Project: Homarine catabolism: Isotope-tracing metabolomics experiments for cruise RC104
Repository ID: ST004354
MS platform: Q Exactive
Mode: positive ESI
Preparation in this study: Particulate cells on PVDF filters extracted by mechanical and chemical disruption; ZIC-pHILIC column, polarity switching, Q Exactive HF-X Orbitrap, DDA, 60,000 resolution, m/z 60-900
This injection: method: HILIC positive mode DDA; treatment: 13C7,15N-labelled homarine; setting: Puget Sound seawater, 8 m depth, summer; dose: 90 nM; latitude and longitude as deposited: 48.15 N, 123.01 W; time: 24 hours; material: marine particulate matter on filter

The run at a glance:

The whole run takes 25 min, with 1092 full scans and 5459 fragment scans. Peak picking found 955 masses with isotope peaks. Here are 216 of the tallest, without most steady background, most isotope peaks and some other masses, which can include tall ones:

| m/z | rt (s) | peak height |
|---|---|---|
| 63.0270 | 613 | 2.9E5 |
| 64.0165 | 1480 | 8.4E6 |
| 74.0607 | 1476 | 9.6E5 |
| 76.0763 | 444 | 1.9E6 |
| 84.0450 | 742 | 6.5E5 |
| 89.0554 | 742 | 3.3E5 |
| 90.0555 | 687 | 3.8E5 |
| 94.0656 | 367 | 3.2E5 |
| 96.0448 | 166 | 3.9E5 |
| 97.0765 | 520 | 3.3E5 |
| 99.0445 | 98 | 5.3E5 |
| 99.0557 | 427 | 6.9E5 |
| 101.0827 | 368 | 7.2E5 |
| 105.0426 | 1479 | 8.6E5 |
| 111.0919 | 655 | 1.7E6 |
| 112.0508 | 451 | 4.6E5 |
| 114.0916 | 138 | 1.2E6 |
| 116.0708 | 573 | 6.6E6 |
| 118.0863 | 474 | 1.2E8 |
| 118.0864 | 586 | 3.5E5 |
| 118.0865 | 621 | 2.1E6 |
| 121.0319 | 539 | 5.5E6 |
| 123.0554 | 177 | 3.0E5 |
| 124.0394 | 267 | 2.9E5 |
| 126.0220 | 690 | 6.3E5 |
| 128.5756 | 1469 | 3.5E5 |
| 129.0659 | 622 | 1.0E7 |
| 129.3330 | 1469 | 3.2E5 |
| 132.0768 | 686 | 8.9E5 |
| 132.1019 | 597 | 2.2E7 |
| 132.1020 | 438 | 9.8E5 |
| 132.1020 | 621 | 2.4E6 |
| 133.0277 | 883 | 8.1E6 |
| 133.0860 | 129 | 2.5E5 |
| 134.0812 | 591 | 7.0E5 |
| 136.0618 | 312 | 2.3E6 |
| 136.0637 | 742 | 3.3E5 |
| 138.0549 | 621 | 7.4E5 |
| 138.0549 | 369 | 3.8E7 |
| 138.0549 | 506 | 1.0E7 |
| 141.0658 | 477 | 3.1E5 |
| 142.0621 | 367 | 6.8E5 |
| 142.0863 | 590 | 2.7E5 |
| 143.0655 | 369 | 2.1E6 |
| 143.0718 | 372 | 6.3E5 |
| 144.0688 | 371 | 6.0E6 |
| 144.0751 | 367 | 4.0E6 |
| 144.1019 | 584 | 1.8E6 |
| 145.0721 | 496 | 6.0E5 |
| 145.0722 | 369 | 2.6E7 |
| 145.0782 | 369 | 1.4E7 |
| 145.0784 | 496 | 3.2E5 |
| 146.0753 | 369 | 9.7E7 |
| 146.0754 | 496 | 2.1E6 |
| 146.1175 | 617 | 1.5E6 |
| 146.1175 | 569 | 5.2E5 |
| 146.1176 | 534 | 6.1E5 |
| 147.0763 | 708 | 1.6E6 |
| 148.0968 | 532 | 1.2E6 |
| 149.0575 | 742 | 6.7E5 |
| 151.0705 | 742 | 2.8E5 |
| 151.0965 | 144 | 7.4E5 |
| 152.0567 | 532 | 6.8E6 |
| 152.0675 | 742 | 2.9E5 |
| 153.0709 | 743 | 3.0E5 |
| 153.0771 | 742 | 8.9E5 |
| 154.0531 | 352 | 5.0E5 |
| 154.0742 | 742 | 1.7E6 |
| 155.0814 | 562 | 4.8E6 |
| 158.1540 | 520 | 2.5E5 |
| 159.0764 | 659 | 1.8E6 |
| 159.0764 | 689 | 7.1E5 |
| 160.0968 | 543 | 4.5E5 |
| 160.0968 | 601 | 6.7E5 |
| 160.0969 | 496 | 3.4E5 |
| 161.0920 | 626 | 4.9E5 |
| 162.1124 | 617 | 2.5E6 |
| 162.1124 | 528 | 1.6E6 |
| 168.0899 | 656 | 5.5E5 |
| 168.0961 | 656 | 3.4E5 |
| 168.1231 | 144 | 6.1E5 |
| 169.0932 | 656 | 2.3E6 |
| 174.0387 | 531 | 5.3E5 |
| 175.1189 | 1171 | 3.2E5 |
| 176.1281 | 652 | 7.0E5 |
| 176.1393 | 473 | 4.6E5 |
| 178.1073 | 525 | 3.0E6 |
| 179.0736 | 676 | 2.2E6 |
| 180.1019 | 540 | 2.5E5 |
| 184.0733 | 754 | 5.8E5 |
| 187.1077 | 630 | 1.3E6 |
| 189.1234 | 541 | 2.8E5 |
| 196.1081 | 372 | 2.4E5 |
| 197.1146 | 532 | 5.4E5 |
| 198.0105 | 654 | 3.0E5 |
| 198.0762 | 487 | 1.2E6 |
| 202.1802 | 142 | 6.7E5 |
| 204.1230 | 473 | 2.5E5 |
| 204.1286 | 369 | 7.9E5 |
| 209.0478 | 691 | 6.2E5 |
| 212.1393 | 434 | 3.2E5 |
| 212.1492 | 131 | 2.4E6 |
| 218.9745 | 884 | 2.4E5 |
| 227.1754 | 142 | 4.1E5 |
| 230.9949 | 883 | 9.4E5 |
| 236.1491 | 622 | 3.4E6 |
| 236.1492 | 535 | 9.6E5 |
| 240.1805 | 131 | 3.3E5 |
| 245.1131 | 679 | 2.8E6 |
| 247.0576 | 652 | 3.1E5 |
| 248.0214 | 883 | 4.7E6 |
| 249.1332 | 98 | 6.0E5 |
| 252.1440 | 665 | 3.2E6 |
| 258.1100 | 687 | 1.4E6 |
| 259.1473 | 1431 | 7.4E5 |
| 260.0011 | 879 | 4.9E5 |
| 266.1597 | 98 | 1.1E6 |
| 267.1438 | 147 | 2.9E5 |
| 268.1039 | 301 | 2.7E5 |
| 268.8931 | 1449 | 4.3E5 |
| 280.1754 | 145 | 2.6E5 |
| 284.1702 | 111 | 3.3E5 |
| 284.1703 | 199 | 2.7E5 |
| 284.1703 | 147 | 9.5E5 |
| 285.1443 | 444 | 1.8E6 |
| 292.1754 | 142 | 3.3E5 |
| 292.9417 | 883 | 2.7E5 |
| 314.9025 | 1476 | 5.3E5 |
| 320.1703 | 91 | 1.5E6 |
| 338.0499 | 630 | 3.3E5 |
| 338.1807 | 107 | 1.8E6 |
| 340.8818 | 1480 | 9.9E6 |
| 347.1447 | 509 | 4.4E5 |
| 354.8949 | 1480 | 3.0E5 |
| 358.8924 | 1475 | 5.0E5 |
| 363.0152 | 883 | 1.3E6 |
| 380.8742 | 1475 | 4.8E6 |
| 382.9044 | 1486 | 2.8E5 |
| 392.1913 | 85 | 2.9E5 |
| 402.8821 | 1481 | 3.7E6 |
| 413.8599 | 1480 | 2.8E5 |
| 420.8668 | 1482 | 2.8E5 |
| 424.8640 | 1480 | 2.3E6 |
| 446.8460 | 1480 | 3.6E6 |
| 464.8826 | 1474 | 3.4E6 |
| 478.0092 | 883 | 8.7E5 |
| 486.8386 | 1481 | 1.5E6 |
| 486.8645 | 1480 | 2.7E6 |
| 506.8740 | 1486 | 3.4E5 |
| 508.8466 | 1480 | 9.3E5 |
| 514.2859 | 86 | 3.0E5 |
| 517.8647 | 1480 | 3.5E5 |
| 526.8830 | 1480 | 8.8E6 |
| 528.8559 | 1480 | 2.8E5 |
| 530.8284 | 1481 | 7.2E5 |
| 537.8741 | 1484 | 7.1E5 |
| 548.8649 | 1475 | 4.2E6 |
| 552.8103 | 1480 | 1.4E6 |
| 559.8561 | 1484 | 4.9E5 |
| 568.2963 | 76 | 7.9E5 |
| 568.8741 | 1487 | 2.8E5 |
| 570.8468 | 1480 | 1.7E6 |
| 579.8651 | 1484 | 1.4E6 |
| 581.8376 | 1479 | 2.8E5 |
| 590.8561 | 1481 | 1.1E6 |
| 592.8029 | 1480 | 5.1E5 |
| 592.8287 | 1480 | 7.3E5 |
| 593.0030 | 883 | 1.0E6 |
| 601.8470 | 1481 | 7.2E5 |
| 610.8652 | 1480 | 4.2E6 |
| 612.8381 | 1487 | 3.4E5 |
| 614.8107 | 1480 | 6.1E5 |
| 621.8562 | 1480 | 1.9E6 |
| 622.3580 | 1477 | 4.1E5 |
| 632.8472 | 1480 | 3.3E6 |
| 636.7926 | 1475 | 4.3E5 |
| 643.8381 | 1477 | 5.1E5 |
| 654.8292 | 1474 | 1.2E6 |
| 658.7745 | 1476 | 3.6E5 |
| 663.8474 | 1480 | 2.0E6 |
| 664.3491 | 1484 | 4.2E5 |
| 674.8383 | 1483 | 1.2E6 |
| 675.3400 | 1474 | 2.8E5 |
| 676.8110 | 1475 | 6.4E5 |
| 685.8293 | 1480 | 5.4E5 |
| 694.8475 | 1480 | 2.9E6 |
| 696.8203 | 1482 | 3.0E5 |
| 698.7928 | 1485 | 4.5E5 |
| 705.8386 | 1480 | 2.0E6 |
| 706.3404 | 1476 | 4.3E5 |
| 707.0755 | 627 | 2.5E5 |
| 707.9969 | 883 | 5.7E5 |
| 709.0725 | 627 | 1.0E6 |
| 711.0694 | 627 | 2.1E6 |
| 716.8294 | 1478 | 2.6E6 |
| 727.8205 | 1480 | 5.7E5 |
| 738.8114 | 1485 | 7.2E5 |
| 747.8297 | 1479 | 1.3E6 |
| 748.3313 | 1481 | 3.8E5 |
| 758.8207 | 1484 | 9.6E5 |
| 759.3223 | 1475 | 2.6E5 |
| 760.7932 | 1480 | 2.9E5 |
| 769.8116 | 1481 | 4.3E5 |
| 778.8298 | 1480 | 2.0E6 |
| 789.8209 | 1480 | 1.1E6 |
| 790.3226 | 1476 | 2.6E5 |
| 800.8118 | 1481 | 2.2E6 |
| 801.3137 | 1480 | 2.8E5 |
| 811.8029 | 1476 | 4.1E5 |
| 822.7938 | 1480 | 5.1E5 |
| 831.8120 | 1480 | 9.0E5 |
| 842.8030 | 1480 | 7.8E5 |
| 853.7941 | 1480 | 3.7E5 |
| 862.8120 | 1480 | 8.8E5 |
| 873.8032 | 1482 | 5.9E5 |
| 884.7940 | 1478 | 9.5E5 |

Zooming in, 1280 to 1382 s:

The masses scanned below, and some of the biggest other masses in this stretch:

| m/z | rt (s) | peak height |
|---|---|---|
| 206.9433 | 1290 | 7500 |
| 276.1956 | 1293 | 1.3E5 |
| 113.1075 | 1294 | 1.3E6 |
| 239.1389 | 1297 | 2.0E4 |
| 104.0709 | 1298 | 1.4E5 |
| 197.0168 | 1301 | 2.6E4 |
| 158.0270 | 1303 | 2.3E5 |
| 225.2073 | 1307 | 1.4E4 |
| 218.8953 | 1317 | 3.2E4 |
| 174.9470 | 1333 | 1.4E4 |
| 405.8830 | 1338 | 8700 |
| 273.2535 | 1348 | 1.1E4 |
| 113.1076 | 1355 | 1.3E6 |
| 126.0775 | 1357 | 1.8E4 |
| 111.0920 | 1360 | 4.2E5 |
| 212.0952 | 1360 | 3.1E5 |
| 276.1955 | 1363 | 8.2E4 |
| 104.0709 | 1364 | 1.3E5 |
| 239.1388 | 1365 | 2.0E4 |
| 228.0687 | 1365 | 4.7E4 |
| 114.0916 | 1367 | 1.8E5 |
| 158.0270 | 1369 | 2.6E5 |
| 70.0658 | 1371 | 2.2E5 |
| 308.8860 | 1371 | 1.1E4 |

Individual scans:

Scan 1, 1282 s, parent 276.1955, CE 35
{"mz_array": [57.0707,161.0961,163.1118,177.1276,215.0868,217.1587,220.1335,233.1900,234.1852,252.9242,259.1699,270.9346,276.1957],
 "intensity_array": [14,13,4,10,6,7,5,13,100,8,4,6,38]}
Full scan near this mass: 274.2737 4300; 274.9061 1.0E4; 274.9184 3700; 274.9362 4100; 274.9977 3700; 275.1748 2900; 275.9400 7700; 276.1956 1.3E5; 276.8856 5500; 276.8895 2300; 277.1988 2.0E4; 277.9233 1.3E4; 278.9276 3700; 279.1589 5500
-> Fragments: 234.1852 C15H24NO+, 233.1900 C16H25O+, 217.1587 C15H21O+, 177.1276 C12H17O+, 161.0961 C11H13O+, 57.0707 C4H9+. Composition C17H26NO2+; not identified further. Confidence 0.93.
Possible structures for C17H25NO2 [M+H]+ (probability): 0.10 CC(C)(C)c1cc(C2CC(=O)N2)cc(C(C)(C)C)c1O (in silico); 0.03 3-(3,5-ditert-butyl-2-hydroxyphenyl)prop-2-enamide, CC(C)(C)c1cc(C=CC(N)=O)c(O)c(C(C)(C)C)c1; 0.87 something else

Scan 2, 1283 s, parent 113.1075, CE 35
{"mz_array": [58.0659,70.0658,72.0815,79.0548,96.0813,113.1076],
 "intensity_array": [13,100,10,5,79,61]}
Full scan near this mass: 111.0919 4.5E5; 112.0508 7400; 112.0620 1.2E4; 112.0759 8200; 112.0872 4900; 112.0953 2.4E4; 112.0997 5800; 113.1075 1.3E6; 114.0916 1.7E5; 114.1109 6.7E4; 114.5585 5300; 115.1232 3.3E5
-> Assigned product ions: 96.0813 C6H10N+, 72.0815 C4H10N+, 70.0658 C4H8N+, 58.0659 C3H8N+. C6H13N2+; most likely C6H12N2 as [M+H]+. No structure assigned. Confidence 0.96.

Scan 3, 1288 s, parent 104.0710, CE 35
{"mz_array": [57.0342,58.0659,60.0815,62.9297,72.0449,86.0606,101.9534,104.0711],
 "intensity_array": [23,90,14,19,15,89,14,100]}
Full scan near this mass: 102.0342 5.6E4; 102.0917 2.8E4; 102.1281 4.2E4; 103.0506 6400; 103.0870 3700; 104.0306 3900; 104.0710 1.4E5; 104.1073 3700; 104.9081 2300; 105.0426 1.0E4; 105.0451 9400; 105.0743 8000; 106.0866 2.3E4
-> Assigned product ions: 86.0606 C4H8NO+, 58.0659 C3H8N+, 57.0342 C3H5O+. C4H10NO2+; most likely C4H9NO2 as [M+H]+. No structure assigned. Confidence 0.98.
Possible structures for C4H9NO2 [M+H]+ (probability): 0.46 3-aminoisobutanoic acid, CC(CN)C(=O)O; 0.54 something else

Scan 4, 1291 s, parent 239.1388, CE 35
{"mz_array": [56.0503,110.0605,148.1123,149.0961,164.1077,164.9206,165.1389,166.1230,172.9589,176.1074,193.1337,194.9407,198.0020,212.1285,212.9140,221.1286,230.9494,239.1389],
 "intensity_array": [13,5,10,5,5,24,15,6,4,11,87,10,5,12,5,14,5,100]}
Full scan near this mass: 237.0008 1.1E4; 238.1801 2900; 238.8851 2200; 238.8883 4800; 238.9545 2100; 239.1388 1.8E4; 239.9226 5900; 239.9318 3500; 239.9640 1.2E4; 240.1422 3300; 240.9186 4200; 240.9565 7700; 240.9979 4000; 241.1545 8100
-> Peaks explained: 221.1286 C12H17N2O2+, 193.1337 C11H17N2O+, 165.1389 C10H17N2+, 56.0503 C3H6N+. Composition C12H19N2O3+; not identified further. Confidence 0.93.

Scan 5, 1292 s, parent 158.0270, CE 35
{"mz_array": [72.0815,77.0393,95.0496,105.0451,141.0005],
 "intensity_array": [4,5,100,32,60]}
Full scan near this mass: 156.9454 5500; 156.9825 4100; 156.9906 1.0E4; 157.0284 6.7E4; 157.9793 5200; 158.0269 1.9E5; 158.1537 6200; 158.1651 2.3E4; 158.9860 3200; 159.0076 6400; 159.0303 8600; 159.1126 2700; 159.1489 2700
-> Losses: H3N (ammonia) to 141.0005. Marker ions: 77.0393 phenyl. Benzenesulfonamide, C6H7NO2S, [M+H]+, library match (level 2). SMILES c1cccc(S(=N)(=O)O)c1

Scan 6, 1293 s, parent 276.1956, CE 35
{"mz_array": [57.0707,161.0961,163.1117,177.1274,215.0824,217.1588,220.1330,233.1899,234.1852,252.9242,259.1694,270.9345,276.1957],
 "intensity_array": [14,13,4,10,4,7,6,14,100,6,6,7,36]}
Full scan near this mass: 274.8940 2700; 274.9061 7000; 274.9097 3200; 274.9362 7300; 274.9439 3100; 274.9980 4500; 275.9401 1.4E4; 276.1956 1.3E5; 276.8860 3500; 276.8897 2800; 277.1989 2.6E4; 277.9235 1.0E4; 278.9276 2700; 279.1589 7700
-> Assigned product ions: 234.1852 C15H24NO+, 233.1899 C16H25O+, 161.0961 C11H13O+, 57.0707 C4H9+. Composition C17H26NO2+; not identified further. Confidence 0.93.
Possible structures for C17H25NO2 [M+H]+ (probability): 0.10 CC(C)(C)c1cc(C2CC(=O)N2)cc(C(C)(C)C)c1O (in silico); 0.03 3-(3,5-ditert-butyl-2-hydroxyphenyl)prop-2-enamide, CC(C)(C)c1cc(C=CC(N)=O)c(O)c(C(C)(C)C)c1; 0.87 something else

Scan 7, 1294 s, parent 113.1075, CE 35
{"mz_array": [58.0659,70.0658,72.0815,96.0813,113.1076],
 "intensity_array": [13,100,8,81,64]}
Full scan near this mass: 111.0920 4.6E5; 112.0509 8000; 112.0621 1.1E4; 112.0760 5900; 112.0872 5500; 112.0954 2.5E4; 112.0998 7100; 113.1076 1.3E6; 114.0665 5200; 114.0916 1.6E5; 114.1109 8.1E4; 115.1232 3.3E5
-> Fragment formulas: 96.0813 C6H10N+, 72.0815 C4H10N+, 70.0658 C4H8N+, 58.0659 C3H8N+. C6H13N2+; most likely C6H12N2 as [M+H]+. No structure assigned. Confidence 0.96.

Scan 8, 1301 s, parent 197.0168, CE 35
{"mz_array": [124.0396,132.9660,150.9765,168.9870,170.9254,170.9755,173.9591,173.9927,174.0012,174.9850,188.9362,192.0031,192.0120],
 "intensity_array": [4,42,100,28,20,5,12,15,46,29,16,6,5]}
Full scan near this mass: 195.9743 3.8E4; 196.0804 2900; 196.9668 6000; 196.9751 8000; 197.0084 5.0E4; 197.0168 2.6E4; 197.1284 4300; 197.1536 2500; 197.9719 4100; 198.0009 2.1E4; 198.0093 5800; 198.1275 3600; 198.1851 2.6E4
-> Reads as inorganic or metal-containing ion. Confidence 0.80. The spectrum may be mixed.

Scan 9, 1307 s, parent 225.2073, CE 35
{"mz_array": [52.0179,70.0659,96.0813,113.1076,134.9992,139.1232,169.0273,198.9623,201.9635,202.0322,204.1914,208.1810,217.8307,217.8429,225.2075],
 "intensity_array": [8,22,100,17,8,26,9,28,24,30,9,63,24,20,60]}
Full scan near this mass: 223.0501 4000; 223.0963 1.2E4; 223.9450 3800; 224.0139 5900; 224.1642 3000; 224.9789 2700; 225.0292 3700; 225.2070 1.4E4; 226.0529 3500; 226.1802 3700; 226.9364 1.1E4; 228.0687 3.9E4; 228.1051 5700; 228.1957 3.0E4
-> Losses from the precursor: NH3 to 208.1810. Best ion formula, uncertain: C12H25N4+. The call may need more than this one scan. Confidence 0.83.
Possible structures for C12H24N4 [M+H]+ (probability): 0.10 CC1CC2NC(C)NC3NC(C)CC(N1)C23; 0.08 5,12-dimethyl-1,4,8,11-tetrazacyclotetradeca-4,11-diene, CC1=NCCNCCC(C)=NCCNCC1; 0.03 CC1CC2NC(C)CC3NC(C)CC(N1)N32; 0.79 something else

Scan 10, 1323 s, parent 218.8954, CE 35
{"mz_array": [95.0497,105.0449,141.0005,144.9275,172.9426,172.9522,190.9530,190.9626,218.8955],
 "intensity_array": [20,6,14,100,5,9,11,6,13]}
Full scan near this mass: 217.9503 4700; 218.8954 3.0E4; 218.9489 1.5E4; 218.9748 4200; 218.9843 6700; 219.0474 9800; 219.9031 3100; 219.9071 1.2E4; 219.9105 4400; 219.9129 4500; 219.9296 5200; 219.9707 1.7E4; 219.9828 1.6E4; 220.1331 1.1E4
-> Reads as inorganic or metal-containing ion. Confidence 0.80. The spectrum may be mixed.

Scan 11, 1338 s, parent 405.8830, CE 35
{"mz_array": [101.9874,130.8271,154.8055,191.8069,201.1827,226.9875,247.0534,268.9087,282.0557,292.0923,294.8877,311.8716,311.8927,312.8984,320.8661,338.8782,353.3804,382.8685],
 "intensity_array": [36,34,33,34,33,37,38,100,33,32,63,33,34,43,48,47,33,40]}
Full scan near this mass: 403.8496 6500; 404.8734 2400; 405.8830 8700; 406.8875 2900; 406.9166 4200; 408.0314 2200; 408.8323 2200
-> Reads as inorganic or metal-containing ion. Confidence 0.65.

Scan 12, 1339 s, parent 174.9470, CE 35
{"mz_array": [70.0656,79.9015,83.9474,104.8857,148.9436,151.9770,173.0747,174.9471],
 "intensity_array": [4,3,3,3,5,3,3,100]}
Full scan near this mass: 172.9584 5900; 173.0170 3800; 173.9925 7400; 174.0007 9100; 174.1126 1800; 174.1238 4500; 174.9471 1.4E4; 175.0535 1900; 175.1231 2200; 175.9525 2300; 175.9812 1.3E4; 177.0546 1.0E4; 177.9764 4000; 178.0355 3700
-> Reads as inorganic or metal-containing ion. Confidence 0.65.

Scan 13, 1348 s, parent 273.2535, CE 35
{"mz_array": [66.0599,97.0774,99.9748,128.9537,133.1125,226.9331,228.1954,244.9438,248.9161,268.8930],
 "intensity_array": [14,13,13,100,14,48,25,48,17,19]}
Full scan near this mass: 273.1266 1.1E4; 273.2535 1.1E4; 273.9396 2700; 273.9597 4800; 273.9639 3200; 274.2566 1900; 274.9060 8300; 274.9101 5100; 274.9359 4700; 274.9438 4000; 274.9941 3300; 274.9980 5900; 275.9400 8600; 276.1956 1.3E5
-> Reads as inorganic or metal-containing ion. Confidence 0.80.

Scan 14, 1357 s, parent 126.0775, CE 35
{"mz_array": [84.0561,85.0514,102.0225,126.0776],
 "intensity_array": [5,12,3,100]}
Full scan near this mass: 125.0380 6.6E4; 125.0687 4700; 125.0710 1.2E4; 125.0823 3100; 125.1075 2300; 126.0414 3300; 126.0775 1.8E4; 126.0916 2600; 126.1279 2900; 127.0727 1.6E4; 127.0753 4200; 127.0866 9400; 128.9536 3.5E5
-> Composition C4H8N5+; not identified further. Confidence 1.00.

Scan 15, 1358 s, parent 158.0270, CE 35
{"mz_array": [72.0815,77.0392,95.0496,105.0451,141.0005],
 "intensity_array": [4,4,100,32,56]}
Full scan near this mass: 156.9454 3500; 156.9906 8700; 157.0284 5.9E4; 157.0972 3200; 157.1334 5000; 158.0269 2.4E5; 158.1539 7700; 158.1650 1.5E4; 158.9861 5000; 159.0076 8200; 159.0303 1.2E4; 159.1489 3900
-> Losses: H3N (ammonia) to 141.0005. Diagnostic: 77.0392 phenyl. C6H7NO2S, seen as [M+H]+. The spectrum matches Benzenesulfonamide, c1ccccc1S(=N)(=O)O (MSI level 2).

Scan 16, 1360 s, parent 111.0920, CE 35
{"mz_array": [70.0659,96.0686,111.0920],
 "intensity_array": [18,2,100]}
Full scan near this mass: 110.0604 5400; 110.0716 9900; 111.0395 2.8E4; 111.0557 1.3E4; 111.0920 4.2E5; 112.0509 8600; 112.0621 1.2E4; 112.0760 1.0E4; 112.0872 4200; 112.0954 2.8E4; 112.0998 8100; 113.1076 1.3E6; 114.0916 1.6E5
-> Composition C6H11N2+; not identified further. Confidence 0.99.

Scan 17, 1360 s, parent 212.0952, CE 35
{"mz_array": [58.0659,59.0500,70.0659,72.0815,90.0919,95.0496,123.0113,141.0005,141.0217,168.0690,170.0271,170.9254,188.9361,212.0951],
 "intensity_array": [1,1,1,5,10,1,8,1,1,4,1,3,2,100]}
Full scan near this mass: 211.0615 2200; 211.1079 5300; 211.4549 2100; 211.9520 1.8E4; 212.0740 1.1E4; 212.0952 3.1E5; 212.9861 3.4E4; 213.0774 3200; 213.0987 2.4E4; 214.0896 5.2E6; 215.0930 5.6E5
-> Peaks explained: 123.0113 C3H7O3S+, 90.0919 C4H12NO+, 72.0815 C4H10N+. Composition C7H18NO4S+; not identified further. Confidence 1.00. Likely class: Organic sulfonic acids and derivatives.

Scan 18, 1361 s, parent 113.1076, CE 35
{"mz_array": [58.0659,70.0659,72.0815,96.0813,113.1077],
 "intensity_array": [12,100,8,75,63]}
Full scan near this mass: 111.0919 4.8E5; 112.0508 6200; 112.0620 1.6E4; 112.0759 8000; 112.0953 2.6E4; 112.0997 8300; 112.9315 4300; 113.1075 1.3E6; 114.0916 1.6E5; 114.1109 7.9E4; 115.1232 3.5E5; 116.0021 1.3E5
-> Fragments: 96.0813 C6H10N+, 72.0815 C4H10N+, 70.0659 C4H8N+, 58.0659 C3H8N+. C6H13N2+; most likely C6H12N2 as [M+H]+. No structure assigned. Confidence 0.96.

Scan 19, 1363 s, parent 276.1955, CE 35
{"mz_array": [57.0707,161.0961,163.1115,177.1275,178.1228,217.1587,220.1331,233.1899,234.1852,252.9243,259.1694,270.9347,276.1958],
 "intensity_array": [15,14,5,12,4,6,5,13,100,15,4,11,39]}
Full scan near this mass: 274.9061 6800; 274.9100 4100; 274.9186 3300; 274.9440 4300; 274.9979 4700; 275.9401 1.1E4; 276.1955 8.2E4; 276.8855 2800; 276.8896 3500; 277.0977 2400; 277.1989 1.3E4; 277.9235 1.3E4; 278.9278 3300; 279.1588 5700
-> Assigned product ions: 234.1852 C15H24NO+, 161.0961 C11H13O+, 57.0707 C4H9+. Composition C17H26NO2+; not identified further. Confidence 0.93.
Possible structures for C17H25NO2 [M+H]+ (probability): 0.10 CC(C)(C)c1cc(C2CC(=O)N2)cc(C(C)(C)C)c1O (in silico); 0.03 3-(3,5-ditert-butyl-2-hydroxyphenyl)prop-2-enamide, CC(C)(C)c1cc(C=CC(N)=O)c(O)c(C(C)(C)C)c1; 0.87 something else

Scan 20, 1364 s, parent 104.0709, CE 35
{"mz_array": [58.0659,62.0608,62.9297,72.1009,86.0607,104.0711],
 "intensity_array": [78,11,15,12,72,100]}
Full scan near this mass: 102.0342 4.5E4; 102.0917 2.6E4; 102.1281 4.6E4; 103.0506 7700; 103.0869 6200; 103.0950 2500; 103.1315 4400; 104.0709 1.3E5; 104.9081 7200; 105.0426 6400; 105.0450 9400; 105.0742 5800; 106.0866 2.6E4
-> Assigned ions: 86.0607 C4H8NO+, 62.0608 C2H8NO+, 58.0659 C3H8N+. Composition C4H10NO2+; not identified further. Confidence 0.95.

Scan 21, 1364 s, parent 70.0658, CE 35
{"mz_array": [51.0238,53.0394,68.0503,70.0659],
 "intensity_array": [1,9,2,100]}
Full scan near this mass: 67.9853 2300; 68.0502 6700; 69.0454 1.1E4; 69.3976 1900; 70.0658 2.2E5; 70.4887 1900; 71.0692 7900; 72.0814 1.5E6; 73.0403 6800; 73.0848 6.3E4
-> Losses from the precursor: NH3 to 53.0394. Best ion formula, uncertain: C4H8N+. Confidence 0.63.

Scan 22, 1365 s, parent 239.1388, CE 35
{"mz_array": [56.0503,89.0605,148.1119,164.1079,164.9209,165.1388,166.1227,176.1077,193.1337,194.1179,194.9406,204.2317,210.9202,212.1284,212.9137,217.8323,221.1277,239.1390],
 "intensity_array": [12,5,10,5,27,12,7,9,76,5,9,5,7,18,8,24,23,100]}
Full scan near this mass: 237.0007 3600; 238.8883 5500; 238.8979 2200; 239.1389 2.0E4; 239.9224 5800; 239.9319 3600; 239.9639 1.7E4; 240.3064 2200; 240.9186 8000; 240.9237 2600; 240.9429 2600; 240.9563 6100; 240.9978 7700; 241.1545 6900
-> Assigned ions: 212.1284 C11H18NO3+, 193.1337 C11H17N2O+. Composition C12H19N2O3+; not identified further. Confidence 0.93.

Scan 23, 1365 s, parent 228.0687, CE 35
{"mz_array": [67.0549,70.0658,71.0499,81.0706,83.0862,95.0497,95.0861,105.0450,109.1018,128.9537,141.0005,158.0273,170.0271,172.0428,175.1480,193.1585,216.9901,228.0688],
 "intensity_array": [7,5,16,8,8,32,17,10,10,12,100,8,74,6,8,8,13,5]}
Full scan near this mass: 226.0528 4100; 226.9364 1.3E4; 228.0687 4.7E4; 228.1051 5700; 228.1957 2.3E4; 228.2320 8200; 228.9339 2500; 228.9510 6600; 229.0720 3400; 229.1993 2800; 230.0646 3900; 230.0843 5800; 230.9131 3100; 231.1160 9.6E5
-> Assigned product ions: 170.0271 C7H8NO2S+, 141.0005 C6H5O2S+, 95.0861 C7H11+, 95.0497 C6H7O+. C10H14NO3S+; most likely C10H13NO3S as [M+H]+. No structure assigned. Confidence 0.94. Likely class: Benzene and substituted derivatives.
Possible structures for C10H13NO3S [M+H]+ (probability): 0.16 N-(3-oxobutyl)benzenesulfonamide, CC(=O)CCNS(=O)(=O)c1ccccc1; 0.84 something else

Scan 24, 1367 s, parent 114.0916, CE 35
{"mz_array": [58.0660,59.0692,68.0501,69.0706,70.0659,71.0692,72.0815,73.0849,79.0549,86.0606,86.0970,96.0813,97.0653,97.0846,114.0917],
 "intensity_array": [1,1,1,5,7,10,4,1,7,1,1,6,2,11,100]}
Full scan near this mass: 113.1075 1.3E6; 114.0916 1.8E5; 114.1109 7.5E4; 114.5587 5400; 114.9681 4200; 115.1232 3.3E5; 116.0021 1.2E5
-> Losses from the precursor: H2O to 96.0813, H2O + NH3 to 79.0549, C2H2O to 72.0815, CH3NO to 69.0706. Fragments: 79.0549 C6H7+, 70.0659 C4H8N+. C6H12NO+; most likely C6H11NO as [M+H]+. No structure assigned. Confidence 0.80.
Possible structures (probability): 0.11 Caprolactam, OC1=NCCCCC1 as [M+H]+; 0.11 3-iminohexan-2-one, CCCC(=N)C(C)=O as [M+H]+; 0.09 Aminocaproic acid, NCCCCCC(=O)O as [M+H-H2O]+; 0.03 Leucine, CC(C)CC(N)C(=O)O as [M+H-H2O]+; 0.66 something else

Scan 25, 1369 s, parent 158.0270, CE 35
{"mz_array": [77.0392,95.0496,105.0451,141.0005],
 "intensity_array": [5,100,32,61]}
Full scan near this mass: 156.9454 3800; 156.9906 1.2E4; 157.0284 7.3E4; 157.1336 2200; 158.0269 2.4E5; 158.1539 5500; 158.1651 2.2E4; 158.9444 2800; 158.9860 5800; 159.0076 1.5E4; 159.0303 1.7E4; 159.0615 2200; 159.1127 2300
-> The precursor loses H3N (ammonia) to 141.0005. Diagnostic: 77.0392 phenyl. Benzenesulfonamide, C6H7NO2S, [M+H]+, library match (level 2). SMILES N=S(=O)(O)c1ccccc1

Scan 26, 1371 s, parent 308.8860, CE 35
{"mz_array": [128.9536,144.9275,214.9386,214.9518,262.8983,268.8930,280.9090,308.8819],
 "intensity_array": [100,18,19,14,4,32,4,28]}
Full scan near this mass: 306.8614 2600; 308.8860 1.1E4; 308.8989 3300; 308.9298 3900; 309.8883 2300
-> Reads as inorganic or metal-containing ion. Confidence 0.80.

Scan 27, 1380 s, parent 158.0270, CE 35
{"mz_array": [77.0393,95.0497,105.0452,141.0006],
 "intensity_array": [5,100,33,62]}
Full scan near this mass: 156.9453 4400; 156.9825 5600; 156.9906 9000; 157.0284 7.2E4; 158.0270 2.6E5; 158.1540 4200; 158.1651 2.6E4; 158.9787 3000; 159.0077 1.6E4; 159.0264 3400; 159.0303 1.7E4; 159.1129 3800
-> Fragments: 141.0006 C6H5O2S+, 95.0497 C6H7O+, 77.0393 C6H5+. [M+H]+ of Benzenesulfonamide (C6H7NO2S); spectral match. N=S(=O)(O)c1ccccc1

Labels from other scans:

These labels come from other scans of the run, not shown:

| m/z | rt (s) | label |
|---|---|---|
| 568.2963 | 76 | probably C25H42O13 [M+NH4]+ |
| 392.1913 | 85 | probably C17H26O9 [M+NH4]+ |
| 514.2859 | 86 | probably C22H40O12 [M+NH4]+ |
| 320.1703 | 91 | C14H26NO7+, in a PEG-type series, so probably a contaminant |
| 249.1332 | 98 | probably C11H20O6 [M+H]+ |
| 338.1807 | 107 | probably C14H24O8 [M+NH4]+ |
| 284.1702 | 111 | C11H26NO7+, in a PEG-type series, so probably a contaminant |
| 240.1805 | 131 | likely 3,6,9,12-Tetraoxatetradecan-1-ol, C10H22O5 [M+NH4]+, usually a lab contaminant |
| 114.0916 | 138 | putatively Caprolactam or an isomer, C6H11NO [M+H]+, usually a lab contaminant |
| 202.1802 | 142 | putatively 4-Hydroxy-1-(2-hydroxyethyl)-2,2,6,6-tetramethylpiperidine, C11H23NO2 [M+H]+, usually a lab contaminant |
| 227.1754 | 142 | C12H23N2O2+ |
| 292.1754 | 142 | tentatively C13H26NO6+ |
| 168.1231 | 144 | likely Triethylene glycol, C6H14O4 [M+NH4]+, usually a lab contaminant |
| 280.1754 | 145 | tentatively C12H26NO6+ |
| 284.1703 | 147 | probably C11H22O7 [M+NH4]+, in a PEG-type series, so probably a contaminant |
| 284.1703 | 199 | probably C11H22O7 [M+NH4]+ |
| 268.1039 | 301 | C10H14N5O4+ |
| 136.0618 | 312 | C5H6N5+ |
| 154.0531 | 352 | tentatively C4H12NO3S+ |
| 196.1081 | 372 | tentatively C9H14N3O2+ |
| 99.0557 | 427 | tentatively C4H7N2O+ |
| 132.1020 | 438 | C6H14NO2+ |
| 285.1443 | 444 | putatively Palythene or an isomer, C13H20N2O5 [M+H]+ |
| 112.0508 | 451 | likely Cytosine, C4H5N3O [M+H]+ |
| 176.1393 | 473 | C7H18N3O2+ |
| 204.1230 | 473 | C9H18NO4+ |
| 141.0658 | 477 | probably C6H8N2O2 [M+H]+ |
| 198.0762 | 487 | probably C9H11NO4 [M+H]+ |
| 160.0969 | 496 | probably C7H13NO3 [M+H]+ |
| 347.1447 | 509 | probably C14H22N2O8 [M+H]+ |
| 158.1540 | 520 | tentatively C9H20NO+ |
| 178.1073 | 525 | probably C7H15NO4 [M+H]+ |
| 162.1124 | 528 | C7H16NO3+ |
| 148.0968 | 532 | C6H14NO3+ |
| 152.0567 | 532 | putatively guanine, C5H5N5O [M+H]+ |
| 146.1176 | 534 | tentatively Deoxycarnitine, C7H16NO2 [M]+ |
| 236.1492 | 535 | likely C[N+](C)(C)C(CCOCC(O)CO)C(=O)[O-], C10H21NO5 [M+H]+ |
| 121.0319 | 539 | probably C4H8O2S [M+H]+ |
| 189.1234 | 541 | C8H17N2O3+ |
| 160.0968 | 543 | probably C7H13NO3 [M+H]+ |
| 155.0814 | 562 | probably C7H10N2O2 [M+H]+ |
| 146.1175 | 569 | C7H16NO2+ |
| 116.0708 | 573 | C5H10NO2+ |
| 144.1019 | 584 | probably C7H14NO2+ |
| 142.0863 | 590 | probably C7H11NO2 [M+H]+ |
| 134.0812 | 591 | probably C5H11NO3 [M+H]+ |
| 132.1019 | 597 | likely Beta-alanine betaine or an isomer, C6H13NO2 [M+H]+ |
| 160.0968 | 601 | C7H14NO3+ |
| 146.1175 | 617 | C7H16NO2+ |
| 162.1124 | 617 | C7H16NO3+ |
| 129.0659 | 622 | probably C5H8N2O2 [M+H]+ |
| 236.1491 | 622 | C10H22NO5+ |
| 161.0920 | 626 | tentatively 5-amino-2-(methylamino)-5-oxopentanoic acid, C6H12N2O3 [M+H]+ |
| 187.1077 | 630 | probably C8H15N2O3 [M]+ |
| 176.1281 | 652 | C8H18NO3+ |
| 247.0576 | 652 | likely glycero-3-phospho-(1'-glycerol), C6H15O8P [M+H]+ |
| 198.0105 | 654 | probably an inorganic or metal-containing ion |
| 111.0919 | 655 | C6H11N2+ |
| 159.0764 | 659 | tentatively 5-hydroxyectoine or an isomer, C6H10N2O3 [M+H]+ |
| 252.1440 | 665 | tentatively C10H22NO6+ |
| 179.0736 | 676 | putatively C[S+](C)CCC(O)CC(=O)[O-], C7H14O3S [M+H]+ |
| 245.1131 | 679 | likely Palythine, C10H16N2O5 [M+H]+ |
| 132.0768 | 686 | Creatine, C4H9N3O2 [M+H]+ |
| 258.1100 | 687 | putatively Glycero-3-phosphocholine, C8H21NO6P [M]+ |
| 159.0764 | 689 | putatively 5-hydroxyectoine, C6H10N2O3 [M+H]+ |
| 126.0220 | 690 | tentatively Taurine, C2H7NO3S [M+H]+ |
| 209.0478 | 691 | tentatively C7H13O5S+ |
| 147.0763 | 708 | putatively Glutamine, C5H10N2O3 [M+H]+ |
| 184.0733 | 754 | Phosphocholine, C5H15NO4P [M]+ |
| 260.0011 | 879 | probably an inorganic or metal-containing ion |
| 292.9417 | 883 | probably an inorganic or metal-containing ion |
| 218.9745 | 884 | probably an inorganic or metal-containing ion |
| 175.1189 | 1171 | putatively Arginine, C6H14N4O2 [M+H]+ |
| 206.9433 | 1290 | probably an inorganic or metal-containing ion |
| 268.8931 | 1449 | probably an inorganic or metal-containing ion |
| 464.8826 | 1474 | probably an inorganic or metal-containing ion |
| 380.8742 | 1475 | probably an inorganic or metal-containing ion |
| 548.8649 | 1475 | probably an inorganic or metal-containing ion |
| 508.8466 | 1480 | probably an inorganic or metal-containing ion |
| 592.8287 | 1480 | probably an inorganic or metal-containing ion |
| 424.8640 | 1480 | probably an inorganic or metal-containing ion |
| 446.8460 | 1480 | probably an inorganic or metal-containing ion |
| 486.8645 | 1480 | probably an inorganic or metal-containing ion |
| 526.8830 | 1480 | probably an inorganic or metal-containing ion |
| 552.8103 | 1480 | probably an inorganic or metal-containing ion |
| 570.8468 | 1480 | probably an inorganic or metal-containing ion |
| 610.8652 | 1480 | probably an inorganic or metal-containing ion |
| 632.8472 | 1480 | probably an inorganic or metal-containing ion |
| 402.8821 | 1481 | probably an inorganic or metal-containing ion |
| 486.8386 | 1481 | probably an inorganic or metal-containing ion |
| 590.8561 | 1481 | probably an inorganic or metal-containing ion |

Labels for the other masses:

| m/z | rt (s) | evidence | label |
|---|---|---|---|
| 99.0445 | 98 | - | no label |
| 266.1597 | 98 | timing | probably [M+NH4]+ of the molecule that gives 249.1332 (C11H20O6) |
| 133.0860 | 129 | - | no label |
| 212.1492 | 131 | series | likely a PEG-type polymer or detergent, one of a series with steps of C2H4O |
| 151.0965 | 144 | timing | probably [M+H]+ of the molecule that gives 168.1231 (likely Triethylene glycol), usually a lab contaminant |
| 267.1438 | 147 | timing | probably [M+H]+ of the molecule that gives 284.1703 (C11H22O7), in a PEG-type series, so probably a contaminant |
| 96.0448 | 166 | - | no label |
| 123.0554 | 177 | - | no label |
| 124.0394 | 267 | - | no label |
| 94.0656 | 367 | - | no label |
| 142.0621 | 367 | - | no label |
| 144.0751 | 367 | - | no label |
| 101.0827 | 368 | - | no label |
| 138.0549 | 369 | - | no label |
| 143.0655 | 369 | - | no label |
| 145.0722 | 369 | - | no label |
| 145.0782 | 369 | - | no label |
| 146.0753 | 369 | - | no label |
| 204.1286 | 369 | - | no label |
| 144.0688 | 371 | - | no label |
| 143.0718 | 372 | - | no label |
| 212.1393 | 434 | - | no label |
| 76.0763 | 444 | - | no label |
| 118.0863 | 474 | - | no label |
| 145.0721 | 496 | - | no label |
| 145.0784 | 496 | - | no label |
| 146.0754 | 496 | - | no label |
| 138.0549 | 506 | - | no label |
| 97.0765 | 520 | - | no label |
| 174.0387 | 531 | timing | probably [M+Na]+ of the molecule that gives 152.0567 (putatively guanine) |
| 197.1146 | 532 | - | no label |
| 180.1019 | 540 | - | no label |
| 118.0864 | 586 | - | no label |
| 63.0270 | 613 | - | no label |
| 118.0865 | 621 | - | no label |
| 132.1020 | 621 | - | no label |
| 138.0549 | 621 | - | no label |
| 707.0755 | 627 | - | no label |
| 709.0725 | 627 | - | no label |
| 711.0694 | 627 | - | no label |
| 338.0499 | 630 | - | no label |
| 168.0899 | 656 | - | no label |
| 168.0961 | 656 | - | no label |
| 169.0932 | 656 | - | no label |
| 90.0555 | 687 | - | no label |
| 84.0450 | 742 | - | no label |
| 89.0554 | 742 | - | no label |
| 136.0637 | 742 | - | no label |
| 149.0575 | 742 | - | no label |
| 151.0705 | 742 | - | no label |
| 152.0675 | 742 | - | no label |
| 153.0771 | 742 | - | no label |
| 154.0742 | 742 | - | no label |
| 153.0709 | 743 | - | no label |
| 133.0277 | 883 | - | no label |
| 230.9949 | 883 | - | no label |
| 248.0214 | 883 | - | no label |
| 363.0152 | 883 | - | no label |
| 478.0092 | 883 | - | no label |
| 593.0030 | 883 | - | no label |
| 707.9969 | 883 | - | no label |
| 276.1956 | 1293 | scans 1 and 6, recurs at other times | C17H26NO2+ (perhaps background, or a peak's tail) |
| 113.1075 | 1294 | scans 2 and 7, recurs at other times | probably C6H12N2 [M+H]+ (perhaps background, or a peak's tail) |
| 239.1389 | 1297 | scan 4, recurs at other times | C12H19N2O3+ (perhaps background, or a peak's tail) |
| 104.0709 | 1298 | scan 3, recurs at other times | probably C4H9NO2 [M+H]+ (perhaps background, or a peak's tail) |
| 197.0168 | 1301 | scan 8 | probably an inorganic or metal-containing ion |
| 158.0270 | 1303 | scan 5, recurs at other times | putatively Benzenesulfonamide, C6H7NO2S [M+H]+ (perhaps background, or a peak's tail) |
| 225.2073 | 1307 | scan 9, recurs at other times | tentatively C12H25N4+ (perhaps background, or a peak's tail) |
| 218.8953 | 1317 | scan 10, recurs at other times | probably an inorganic or metal-containing ion (perhaps background, or a peak's tail) |
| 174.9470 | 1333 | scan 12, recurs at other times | probably an inorganic or metal-containing ion (perhaps background, or a peak's tail) |
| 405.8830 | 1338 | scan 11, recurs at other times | probably an inorganic or metal-containing ion (perhaps background, or a peak's tail) |
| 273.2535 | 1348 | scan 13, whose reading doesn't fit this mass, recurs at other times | no label (perhaps background, or a peak's tail) |
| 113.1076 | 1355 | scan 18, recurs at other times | probably C6H12N2 [M+H]+ (perhaps background, or a peak's tail) |
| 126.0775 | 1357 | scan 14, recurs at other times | C4H8N5+ (perhaps background, or a peak's tail) |
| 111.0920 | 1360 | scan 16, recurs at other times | C6H11N2+ (perhaps background, or a peak's tail) |
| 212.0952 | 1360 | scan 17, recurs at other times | C7H18NO4S+ (perhaps background, or a peak's tail) |
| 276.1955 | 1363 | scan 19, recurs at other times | C17H26NO2+ (perhaps background, or a peak's tail) |
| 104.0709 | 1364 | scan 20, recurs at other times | C4H10NO2+ (perhaps background, or a peak's tail) |
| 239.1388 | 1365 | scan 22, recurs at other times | C12H19N2O3+ (perhaps background, or a peak's tail) |
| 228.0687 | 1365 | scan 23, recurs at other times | probably C10H13NO3S [M+H]+ (perhaps background, or a peak's tail) |
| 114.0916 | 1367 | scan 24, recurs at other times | probably C6H11NO [M+H]+ (perhaps background, or a peak's tail) |
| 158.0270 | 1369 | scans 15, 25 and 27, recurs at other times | putatively Benzenesulfonamide, C6H7NO2S [M+H]+ (perhaps background, or a peak's tail) |
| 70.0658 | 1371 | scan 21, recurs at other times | tentatively C4H8N+ (perhaps background, or a peak's tail) |
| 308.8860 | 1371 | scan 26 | probably an inorganic or metal-containing ion |
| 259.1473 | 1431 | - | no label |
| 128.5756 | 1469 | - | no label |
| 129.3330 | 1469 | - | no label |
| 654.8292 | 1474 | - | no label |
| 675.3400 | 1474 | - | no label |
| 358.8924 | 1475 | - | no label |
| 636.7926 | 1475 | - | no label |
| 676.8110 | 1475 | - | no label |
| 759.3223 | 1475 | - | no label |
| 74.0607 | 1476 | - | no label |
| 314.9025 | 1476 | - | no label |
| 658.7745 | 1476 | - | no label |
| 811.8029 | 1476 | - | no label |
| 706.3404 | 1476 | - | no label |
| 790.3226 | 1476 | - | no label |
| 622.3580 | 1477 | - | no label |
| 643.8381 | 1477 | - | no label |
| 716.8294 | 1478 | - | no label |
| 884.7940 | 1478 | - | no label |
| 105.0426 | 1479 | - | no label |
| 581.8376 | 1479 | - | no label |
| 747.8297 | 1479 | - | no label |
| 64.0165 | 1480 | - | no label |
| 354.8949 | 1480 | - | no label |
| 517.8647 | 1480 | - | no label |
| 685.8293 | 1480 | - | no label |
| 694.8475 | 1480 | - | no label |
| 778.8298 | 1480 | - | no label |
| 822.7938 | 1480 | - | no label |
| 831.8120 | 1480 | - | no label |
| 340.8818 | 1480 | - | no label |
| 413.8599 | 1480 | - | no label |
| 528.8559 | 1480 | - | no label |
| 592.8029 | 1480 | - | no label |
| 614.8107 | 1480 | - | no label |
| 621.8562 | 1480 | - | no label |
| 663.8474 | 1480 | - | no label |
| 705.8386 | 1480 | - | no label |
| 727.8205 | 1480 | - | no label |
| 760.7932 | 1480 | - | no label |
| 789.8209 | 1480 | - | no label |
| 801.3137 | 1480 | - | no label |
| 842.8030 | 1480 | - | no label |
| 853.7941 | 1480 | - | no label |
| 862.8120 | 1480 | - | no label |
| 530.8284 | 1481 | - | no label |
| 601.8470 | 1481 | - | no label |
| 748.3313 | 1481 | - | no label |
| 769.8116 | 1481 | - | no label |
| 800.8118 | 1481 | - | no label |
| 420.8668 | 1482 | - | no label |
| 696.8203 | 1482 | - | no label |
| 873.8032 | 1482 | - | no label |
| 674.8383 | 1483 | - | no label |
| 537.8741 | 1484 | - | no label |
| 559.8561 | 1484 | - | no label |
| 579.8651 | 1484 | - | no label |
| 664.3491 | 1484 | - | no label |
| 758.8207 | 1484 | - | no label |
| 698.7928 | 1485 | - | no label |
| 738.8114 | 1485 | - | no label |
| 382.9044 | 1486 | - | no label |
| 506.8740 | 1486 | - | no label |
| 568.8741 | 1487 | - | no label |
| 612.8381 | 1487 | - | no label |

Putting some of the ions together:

- At 98 s, 2 masses probably come from one molecule, C11H20O6: 249.1332 [M+H]+ and 266.1597 [M+NH4]+.
- At 144 s, 2 masses probably come from one molecule, likely Triethylene glycol (C6H14O4), usually a lab contaminant: 168.1231 [M+NH4]+ and 151.0965 [M+H]+.
- At 147 s, 2 masses probably come from one molecule, C11H22O7, in a PEG-type series, so probably a contaminant: 284.1703 [M+NH4]+ and 267.1438 [M+H]+.
- At 532 s, 2 masses probably come from one molecule, putatively guanine (C5H5N5O): 152.0567 [M+H]+ and 174.0387 [M+Na]+.